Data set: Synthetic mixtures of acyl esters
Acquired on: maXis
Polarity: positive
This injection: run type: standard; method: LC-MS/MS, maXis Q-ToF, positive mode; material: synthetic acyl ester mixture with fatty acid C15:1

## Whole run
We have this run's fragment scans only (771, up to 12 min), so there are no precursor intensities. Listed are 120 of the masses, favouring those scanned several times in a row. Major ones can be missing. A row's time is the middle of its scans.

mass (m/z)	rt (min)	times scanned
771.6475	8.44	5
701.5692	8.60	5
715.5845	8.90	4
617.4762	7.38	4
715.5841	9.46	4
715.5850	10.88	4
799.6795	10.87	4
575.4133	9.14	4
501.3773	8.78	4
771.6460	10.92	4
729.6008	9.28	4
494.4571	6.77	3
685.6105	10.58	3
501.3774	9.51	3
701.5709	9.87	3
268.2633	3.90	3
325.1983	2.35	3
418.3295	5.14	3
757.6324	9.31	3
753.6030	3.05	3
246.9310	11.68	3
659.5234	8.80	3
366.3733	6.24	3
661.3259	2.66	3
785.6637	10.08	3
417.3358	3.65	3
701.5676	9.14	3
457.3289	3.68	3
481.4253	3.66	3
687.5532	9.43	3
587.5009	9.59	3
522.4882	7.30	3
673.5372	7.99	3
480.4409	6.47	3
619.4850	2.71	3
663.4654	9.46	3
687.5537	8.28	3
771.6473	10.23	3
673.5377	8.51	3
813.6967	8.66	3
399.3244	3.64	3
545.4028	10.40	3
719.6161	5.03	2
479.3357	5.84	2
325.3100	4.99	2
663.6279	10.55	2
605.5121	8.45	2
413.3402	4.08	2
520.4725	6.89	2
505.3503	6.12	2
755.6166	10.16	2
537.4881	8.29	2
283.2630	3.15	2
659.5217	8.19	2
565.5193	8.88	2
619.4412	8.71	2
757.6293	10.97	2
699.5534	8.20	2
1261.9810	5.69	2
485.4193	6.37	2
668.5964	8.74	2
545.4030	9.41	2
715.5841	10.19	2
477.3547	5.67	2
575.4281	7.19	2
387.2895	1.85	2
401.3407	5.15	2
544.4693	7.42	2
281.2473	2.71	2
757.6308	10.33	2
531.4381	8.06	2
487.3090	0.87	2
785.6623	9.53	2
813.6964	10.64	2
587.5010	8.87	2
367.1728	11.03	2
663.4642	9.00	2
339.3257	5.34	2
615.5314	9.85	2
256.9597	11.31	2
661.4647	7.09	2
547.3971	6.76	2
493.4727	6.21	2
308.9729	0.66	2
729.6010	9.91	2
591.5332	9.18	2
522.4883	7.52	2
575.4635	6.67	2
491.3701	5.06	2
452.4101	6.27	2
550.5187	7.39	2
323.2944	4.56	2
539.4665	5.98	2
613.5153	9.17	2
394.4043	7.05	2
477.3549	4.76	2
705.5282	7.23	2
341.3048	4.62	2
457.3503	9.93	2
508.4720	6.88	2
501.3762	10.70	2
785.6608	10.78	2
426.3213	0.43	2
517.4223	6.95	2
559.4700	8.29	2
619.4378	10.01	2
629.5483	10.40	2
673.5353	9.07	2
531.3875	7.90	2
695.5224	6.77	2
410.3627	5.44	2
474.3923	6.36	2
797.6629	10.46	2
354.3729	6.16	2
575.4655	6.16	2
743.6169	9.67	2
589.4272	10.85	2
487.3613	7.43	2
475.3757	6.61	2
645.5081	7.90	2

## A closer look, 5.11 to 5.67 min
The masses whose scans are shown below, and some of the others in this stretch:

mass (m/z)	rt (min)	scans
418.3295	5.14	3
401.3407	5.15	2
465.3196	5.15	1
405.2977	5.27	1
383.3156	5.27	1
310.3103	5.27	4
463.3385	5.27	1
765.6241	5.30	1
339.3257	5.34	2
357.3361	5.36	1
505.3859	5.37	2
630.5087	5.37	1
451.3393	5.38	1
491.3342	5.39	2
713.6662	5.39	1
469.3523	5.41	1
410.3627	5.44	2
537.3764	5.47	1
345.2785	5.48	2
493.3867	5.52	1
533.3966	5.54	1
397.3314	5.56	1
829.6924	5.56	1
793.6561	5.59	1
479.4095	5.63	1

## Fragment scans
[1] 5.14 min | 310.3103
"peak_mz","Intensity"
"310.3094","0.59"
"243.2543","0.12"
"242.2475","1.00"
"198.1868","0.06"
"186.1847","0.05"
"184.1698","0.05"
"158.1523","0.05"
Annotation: Ion formula C20H40NO+; adduct and structure open. Confidence 0.99.

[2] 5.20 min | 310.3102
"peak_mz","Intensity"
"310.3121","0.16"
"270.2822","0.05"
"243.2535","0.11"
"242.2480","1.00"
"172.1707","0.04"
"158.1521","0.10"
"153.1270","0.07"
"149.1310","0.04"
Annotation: Ion formula C20H40NO+; adduct and structure open.

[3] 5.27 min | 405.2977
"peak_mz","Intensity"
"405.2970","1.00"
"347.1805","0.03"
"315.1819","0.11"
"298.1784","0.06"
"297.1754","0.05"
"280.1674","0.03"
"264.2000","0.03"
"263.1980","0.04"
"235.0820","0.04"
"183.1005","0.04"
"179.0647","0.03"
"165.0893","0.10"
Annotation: Ion formula C23H42NaO4+; adduct and structure open. Another ion of the same compound would help confirm this.

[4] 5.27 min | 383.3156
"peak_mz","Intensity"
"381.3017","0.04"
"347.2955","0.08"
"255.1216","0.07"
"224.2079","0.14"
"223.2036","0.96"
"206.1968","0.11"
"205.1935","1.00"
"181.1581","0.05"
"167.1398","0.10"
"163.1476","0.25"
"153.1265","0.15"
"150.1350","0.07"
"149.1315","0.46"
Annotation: Likely formula C23H42O4 ([M+H]+, ion C23H43O4+). Confidence 0.87.

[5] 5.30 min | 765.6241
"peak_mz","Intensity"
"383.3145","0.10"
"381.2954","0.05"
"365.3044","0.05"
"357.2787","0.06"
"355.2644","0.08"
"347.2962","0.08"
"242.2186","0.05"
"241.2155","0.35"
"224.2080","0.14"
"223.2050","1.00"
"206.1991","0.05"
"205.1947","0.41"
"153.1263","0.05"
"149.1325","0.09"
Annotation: Elutes with scan 4, and the two masses fit one molecule, C23H42O4, as [M+H]+ there and [2M+H]+ here. The ion is then C46H85O8+.

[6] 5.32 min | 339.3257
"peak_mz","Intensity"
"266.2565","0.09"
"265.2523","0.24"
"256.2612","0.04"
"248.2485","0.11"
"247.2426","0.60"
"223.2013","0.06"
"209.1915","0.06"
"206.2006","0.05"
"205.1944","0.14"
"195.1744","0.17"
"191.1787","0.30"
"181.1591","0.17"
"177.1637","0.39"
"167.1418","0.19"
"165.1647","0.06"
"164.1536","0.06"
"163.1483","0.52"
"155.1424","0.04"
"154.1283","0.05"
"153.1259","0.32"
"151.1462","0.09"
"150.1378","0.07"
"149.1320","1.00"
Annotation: Likely formula C22H42O2 ([M+H]+, ion C22H43O2+). Confidence 0.97.

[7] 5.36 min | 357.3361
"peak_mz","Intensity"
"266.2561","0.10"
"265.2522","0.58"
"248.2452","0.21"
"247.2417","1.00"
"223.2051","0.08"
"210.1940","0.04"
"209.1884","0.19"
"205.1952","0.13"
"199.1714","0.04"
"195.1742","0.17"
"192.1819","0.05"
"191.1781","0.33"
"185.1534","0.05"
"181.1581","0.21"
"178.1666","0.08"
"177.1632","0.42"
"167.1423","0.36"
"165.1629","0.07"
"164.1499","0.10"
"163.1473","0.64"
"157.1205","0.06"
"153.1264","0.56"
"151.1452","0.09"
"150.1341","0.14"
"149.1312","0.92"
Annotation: Likely formula C22H44O3 ([M+H]+, ion C22H45O3+). Confidence 0.99.

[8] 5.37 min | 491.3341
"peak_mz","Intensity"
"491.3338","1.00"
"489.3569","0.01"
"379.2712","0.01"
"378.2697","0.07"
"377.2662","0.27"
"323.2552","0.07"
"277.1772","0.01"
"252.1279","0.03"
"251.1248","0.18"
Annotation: Fragments: 377.2662 C23H37O4+, 323.2552 C18H36NaO3+, 251.1248 C12H20NaO4+. Likely formula C27H48O6 ([M+Na]+, ion C27H48NaO6+). Confidence 0.96.

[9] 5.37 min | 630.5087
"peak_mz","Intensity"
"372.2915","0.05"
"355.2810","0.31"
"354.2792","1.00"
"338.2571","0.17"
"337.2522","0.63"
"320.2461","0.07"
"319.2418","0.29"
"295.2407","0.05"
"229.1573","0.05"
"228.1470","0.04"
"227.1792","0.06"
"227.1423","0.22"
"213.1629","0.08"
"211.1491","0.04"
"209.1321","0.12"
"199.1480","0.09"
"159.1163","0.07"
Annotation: Best ion formula, uncertain: C39H68NO5+.

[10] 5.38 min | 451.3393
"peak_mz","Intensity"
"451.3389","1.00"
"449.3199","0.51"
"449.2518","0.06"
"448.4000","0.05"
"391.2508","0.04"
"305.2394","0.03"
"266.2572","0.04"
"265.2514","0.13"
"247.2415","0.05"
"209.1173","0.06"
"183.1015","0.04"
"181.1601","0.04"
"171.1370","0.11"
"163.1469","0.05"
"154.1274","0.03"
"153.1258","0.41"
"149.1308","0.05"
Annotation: Ion formula C25H48NaO5+; adduct and structure open. Another ion of the same compound would help confirm this.

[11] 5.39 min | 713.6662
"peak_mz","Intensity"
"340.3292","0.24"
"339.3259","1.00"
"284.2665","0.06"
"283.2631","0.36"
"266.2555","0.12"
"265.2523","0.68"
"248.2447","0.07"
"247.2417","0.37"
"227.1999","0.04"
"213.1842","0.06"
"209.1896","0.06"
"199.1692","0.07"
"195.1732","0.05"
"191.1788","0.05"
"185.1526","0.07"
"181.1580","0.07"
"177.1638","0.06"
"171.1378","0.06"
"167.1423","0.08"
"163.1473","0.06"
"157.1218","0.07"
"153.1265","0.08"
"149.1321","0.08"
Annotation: Appears at about the same time as scan 7, and the two masses fit one molecule, C22H44O3, as [M+H]+ there and [2M+H]+ here. So this ion is probably C44H89O6+.

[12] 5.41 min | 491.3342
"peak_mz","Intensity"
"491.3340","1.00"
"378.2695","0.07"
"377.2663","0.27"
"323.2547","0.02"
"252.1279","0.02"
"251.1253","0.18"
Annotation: Likely formula C27H48O6 ([M+Na]+, ion C27H48NaO6+). Confidence 0.97.

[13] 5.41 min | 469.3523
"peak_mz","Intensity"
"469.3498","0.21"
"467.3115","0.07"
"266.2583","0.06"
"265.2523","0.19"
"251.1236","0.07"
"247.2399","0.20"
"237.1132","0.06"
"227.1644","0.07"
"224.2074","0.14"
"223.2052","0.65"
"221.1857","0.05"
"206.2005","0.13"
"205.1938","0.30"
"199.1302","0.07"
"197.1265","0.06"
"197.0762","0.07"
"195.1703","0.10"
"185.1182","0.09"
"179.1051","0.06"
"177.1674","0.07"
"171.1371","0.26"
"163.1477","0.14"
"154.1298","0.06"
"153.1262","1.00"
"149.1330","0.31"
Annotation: Appears at about the same time as scan 8, and together they fit one molecule, C27H48O6, as [M+Na]+ there and [M+H]+ here. The ion is then C27H49O6+.

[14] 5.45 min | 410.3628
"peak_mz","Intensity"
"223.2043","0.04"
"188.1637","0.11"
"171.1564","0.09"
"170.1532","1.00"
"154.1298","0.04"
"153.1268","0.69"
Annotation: Best ion formula, uncertain: C25H48NO3+. Confidence 0.70.

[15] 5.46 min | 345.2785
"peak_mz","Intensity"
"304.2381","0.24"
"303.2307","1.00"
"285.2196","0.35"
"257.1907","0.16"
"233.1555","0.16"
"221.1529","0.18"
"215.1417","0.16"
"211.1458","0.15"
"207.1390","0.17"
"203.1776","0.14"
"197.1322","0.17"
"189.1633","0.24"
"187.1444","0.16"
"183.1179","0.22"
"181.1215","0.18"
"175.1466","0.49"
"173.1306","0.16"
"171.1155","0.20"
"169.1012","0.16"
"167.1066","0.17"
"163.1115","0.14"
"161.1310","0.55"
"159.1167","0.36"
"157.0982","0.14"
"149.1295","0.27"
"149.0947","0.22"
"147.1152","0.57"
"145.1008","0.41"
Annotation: Fragment formulas: 303.2307 C20H31O2+, 175.1466 C13H19+, 161.1310 C12H17+. A weak lead: FA 20:5 ester of isopropanol, C23H36O2, [M+H]+. Confidence 0.56.

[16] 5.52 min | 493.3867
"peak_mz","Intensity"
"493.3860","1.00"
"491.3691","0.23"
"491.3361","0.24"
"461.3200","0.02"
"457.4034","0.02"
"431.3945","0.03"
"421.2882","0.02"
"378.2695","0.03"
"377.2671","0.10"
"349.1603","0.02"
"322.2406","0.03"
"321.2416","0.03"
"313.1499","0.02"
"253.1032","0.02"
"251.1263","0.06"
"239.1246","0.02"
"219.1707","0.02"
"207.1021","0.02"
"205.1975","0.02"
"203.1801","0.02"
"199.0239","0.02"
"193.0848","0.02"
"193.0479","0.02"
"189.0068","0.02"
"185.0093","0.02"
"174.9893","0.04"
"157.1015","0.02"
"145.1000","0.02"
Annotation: Best ion formula, uncertain: C30H53O5+. A better scan would help confirm this.

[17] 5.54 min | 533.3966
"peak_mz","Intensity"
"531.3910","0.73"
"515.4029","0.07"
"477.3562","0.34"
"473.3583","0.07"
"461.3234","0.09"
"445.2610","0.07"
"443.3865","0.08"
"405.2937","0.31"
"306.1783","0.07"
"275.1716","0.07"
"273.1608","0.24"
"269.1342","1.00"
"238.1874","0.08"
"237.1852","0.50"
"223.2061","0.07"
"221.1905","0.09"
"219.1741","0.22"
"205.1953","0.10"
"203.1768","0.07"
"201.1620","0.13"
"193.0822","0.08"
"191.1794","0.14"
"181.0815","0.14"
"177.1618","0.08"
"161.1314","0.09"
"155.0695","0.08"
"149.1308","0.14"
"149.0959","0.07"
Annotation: Fragments with one fitting formula: 161.1314 C12H17+, 155.0695 C8H11O3+, 149.0959 C10H13O+.

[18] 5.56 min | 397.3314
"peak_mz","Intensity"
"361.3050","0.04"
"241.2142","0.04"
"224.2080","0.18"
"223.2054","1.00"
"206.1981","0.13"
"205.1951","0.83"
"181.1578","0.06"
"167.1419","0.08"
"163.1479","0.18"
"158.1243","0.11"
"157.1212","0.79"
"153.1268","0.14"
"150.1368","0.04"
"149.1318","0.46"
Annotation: Fragment formulas: 223.2054 C15H27O+, 205.1951 C15H25+, 157.1212 C9H17O2+. Likely formula C24H44O4 ([M+H]+, ion C24H45O4+). Confidence 0.92.

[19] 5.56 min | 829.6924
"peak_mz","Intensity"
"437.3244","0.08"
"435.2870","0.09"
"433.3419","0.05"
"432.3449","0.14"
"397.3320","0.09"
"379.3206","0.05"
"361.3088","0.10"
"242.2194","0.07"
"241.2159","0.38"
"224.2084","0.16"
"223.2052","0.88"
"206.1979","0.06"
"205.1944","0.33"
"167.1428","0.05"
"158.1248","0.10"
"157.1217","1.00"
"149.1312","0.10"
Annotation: Fragments with one fitting formula: 167.1428 C11H19O+, 157.1217 C9H17O2+.

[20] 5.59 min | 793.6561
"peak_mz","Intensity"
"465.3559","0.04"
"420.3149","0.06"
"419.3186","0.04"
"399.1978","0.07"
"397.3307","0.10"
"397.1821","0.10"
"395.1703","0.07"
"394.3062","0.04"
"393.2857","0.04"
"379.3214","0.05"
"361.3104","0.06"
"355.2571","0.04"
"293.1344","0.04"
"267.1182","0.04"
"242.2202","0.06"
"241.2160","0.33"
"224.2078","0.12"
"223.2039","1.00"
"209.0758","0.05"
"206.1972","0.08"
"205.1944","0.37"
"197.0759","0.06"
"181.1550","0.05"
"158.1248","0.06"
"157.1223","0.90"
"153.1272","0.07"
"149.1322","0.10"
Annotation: Appears at about the same time as scan 18, and together they fit one molecule, C24H44O4, as [M+H]+ there and [2M+H]+ here. That would make the ion C48H89O8+.

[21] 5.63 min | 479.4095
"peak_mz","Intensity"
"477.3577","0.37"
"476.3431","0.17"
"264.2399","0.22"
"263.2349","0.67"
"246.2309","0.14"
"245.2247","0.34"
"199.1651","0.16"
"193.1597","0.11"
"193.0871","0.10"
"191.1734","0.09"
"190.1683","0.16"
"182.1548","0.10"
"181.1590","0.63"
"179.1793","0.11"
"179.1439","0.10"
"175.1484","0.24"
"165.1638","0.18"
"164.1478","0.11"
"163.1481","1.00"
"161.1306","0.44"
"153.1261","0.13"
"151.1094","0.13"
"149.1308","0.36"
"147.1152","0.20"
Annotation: Likely formula C30H54O4 ([M+H]+, ion C30H55O4+). A better scan would help confirm this. Confidence 0.89.
Possible structures for C30H54O4 [M+H]+ (probability): 3-hydroxy lauric acid-C18:2, CCCCCC=CCC=CCCCCCCCC(=O)OC(CCCCCCCCC)CC(=O)O: 7%; 7-[(9Z,12Z)-octadeca-9,12-dienoyl]oxydodecanoic acid, CCCCCC=CCC=CCCCCCCCC(=O)OC(CCCCC)CCCCCC(=O)O: 3%; something else: 90%

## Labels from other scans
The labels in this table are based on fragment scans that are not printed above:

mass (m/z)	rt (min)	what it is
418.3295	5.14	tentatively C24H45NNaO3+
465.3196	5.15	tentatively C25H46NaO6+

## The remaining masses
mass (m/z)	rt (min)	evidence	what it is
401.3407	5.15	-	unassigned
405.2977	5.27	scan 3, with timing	probably [M+Na]+ of the molecule that gives 383.3156 (C23H42O4)
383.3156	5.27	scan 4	probably C23H42O4 [M+H]+
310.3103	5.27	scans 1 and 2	C20H40NO+
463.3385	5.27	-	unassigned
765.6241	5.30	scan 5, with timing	probably [2M+H]+ of the molecule that gives 383.3156 (C23H42O4)
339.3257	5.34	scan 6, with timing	probably [M+H-H2O]+ of the molecule that gives 357.3361 (C22H44O3)
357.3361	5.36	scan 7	probably C22H44O3 [M+H]+
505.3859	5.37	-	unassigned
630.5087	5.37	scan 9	tentatively C39H68NO5+
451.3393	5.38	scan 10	probably C25H48NaO5+
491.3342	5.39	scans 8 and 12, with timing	probably [M+Na]+ of the molecule that gives 469.3523 (C27H48O6)
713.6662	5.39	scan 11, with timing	probably [2M+H]+ of the molecule that gives 357.3361 (C22H44O3)
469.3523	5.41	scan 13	probably C27H48O6 [M+H]+
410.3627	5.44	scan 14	tentatively C25H48NO3+
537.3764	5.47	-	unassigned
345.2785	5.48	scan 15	tentatively FA 20:5 ester of isopropanol, C23H36O2 [M+H]+
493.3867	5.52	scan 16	tentatively C30H53O5+
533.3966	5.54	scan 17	unassigned
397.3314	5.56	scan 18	probably C24H44O4 [M+H]+
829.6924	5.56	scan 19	unassigned
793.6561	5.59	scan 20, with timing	probably [2M+H]+ of the molecule that gives 397.3314 (C24H44O4)
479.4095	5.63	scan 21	probably C30H54O4 [M+H]+

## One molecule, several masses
- At 5.27 min, 3 masses probably come from one molecule, C23H42O4: 383.3156 [M+H]+, 405.2977 [M+Na]+ and 765.6241 [2M+H]+.
- At 5.36 min, 3 masses probably come from one molecule, C22H44O3: 357.3361 [M+H]+, 339.3257 [M+H-H2O]+ and 713.6662 [2M+H]+.
- At 5.41 min, 2 masses probably come from one molecule, C27H48O6: 469.3523 [M+H]+ and 491.3342 [M+Na]+.
- At 5.56 min, 2 masses probably come from one molecule, C24H44O4: 397.3314 [M+H]+ and 793.6561 [2M+H]+.